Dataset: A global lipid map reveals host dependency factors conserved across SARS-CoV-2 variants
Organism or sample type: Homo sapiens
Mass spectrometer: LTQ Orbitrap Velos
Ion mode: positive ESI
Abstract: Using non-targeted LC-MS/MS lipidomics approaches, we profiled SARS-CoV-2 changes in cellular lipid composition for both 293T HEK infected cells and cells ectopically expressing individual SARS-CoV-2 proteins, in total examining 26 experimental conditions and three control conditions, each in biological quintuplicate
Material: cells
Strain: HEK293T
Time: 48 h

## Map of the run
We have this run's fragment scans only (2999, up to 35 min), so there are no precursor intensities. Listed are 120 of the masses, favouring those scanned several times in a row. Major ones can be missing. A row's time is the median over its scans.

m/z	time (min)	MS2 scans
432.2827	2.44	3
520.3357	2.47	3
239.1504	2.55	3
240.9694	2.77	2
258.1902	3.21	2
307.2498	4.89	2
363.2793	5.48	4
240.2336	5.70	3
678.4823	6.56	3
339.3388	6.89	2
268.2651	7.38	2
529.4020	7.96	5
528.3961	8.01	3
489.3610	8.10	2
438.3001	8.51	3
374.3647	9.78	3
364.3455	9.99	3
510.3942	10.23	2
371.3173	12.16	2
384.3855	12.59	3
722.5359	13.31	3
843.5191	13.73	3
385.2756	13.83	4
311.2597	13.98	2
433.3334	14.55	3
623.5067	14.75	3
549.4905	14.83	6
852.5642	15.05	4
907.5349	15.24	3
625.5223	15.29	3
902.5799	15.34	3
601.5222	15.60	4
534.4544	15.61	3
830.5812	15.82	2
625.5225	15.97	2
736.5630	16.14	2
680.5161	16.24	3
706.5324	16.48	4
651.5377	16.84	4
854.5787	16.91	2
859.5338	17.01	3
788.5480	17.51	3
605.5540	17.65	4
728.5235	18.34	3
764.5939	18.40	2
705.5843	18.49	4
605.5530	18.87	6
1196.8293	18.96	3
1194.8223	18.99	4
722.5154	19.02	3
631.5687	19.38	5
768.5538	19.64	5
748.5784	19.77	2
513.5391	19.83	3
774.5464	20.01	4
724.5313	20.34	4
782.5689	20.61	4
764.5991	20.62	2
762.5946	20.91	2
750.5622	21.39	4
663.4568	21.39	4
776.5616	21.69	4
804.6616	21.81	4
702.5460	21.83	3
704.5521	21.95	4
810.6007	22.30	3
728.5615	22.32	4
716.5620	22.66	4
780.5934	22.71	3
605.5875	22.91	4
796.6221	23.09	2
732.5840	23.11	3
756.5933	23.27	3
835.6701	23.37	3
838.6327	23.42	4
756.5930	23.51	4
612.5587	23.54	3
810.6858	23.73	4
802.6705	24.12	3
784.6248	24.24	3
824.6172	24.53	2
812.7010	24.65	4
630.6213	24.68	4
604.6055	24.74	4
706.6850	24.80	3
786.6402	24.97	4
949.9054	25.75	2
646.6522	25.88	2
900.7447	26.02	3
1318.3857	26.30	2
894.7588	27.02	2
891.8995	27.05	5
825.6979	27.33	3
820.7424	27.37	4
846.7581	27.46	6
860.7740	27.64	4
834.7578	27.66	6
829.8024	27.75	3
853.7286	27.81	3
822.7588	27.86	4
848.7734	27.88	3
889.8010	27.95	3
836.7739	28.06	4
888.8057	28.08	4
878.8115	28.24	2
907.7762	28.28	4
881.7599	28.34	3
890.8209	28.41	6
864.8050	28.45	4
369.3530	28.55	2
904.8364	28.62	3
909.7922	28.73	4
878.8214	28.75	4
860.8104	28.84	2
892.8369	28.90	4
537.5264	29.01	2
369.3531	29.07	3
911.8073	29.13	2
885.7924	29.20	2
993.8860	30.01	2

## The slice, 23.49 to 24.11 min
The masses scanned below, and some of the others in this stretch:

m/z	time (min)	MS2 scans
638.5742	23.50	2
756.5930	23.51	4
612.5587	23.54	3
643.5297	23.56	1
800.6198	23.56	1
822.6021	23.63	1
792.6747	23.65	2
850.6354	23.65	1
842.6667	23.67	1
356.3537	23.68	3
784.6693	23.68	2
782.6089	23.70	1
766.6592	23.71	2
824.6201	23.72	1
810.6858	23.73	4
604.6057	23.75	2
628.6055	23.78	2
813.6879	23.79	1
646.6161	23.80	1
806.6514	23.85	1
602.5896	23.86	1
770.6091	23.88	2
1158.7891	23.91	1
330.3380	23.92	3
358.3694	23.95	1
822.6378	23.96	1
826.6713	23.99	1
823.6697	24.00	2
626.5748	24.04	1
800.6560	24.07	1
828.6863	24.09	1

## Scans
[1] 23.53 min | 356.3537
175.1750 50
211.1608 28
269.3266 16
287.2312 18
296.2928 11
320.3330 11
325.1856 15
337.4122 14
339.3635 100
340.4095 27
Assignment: Ion formula C22H46NO2+; adduct and structure open. Some main peaks are unassigned, so the spectrum may be mixed.

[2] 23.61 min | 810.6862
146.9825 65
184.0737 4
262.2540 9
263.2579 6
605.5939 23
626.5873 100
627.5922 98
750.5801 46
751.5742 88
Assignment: Ion formula probably C48H92NO8+.

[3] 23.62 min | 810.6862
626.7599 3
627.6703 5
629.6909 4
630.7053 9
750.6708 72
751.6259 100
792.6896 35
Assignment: Ion formula probably C48H92NO8+. This scan alone may not settle the call.

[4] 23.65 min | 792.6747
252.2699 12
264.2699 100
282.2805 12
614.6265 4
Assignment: Probably HexCer 42:2;O2, C48H91NO8, as [M+H-H2O]+. Estimated probability 0.82.
Peaks: m/z 614.6265 C42H80NO+; m/z 282.2805 C18H36NO+; m/z 264.2699 C18H34N+; m/z 252.2699 C17H34N+

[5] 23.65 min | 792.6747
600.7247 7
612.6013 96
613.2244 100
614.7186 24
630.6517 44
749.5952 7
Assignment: Ion formula C48H90NO7+; adduct and structure open. This scan alone may not settle the call.

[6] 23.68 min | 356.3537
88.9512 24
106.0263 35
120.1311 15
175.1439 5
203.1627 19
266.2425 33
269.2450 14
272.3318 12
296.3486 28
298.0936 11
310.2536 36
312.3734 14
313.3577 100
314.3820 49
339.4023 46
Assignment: Ion formula C22H46NO2+; adduct and structure open. Some main peaks are unassigned, so the spectrum may be mixed.

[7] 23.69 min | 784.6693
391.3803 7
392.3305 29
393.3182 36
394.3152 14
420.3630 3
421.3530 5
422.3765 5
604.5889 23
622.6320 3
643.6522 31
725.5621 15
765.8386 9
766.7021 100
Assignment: Ion formula probably C46H90NO8+. This scan alone may not settle the call.

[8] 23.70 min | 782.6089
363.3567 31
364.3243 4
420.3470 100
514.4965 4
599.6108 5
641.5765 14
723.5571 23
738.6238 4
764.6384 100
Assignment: Ion formula probably C45H85NO7P+.

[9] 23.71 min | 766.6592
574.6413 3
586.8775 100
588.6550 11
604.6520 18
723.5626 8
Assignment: Ion formula C46H88NO7+; adduct and structure open. This scan alone may not settle the call. Some main peaks are unassigned, so the spectrum may be mixed.

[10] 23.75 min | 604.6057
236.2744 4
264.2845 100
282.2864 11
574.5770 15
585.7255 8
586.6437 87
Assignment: Ion formula C40H78NO2+; adduct and structure open. This scan alone may not settle the call. Some main peaks are unassigned, so the spectrum may be mixed.

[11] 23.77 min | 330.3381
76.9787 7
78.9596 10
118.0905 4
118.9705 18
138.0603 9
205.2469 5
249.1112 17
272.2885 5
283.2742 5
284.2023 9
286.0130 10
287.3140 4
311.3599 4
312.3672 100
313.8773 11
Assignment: Ion formula probably C20H44NO2+. Some main peaks are unassigned, so the spectrum may be mixed.

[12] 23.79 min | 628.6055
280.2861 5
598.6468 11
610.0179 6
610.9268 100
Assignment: Ion formula C42H78NO2+; adduct and structure open. This scan alone may not settle the call. Some main peaks are unassigned, so the spectrum may be mixed.

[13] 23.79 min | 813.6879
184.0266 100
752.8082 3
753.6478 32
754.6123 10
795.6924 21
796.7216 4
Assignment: Ion formula probably C47H94N2O6P+. This scan alone may not settle the call.

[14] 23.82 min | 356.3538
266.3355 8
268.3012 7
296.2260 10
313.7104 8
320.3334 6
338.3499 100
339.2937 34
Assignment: Ion formula probably C22H46NO2+. Some main peaks are unassigned, so the spectrum may be mixed.

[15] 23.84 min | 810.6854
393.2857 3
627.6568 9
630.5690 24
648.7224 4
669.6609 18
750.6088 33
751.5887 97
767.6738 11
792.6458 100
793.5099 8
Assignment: Ion formula probably C48H92NO8+. This scan alone may not settle the call.

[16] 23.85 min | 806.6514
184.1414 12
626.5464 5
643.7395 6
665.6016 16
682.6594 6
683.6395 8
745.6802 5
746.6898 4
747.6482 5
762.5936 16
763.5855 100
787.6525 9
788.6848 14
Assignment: Ion formula probably C46H89NNaO8+. Another ion of the same compound would help confirm this.

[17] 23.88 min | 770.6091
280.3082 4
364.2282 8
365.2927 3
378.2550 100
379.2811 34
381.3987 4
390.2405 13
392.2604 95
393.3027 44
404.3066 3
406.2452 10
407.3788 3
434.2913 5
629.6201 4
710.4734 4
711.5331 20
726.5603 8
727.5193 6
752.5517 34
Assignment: Tentatively the lipid PC O-36:3 (C44H85NO7P, [M]+). Estimated probability 0.65.
Peaks: m/z 711.5331 C41H76O7P+ (loss of C3H9N); m/z 393.3027 C24H41O4+; m/z 392.2604 C26H34NO2+; m/z 364.2282 C24H30NO2+

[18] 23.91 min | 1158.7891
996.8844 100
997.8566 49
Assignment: Ion formula probably C60H113NNaO18+. Another ion of the same compound would help confirm this.

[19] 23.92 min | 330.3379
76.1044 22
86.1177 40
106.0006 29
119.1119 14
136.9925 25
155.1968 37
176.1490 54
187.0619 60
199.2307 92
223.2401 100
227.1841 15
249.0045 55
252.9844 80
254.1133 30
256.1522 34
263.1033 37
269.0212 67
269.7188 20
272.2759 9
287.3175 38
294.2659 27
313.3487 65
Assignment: Ion formula probably C20H44NO2+. Some main peaks are unassigned, so the spectrum may be mixed.

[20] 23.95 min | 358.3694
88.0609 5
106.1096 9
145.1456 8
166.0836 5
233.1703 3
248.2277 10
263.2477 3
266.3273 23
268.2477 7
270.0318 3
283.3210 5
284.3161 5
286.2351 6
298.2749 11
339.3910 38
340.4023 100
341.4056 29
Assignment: Ion formula probably C22H48NO2+. Some main peaks are unassigned, so the spectrum may be mixed.

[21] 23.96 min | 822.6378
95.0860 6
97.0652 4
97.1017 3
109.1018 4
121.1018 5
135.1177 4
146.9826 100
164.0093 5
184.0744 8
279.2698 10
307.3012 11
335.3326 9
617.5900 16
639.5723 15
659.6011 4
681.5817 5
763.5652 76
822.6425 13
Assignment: C46H90NNaO7P+; most likely C46H90NO7P as [M+Na]+. No structure assigned. Estimated probability 0.74. Class: Glycerophospholipids.
Peaks: m/z 822.6425 C46H90NNaO7P+ (precursor); m/z 763.5652 C43H81NaO7P+ (loss of C3H9N); m/z 335.3326 C23H43O+; m/z 307.3012 C21H39O+; m/z 279.2698 C19H35O+; m/z 164.0093 C2H8NNaO4P+; m/z 146.9826 C2H5NaO4P+; m/z 135.1177 C10H15+; m/z 121.1018 C9H13+; m/z 109.1018 C8H13+; m/z 97.0652 C6H9O+; m/z 95.0860 C7H11+

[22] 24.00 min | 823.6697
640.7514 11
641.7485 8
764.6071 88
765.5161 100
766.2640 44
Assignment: Ion formula C46H93N2NaO6P+; adduct and structure open. This scan alone may not settle the call. Some main peaks are unassigned, so the spectrum may be mixed.

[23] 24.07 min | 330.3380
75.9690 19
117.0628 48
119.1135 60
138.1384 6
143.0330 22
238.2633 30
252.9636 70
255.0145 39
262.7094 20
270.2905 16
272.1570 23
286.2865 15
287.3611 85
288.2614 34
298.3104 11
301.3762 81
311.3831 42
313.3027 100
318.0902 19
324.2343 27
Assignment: Ion formula probably C20H44NO2+. Some main peaks are unassigned, so the spectrum may be mixed.

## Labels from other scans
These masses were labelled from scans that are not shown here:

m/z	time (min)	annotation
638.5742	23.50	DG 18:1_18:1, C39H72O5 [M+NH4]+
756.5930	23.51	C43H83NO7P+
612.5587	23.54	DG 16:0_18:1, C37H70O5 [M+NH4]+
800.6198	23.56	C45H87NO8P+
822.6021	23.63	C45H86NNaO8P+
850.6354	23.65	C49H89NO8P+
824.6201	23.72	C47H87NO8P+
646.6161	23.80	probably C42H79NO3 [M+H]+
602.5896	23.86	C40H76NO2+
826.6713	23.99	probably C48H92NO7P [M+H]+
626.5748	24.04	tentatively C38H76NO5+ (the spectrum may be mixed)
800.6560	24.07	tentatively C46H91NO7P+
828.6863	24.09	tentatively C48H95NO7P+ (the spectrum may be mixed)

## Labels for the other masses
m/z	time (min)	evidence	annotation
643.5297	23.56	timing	probably [M+Na]+ of the molecule that gives 638.5742 (DG 18:1_18:1)
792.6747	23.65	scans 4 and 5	likely HexCer 42:2;O2, C48H91NO8 [M+H-H2O]+
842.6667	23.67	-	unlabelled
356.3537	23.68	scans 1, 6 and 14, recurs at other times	probably C22H46NO2+ (the spectrum may be mixed) (perhaps background, or a peak's tail)
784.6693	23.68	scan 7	tentatively C46H90NO8+
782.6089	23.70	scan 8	tentatively C45H85NO7P+
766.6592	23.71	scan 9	probably C46H88NO7+ (the spectrum may be mixed)
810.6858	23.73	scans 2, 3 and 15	tentatively C48H92NO8+
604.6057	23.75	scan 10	probably C40H78NO2+ (the spectrum may be mixed)
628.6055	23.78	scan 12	probably C42H78NO2+ (the spectrum may be mixed)
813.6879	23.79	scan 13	tentatively C47H94N2O6P+
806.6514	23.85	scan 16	tentatively C46H89NNaO8+
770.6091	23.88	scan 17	tentatively PC O-36:3, C44H85NO7P [M]+
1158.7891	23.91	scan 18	tentatively C60H113NNaO18+
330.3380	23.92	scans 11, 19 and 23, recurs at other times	tentatively C20H44NO2+ (the spectrum may be mixed) (perhaps background, or a peak's tail)
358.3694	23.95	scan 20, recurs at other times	tentatively C22H48NO2+ (the spectrum may be mixed) (perhaps background, or a peak's tail)
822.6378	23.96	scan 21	probably C46H90NO7P [M+Na]+
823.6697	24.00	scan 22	probably C46H93N2NaO6P+ (the spectrum may be mixed)

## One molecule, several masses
- At 23.50 min, 2 masses probably come from one molecule, DG 18:1_18:1 (C39H72O5): 638.5742 [M+NH4]+ and 643.5297 [M+Na]+.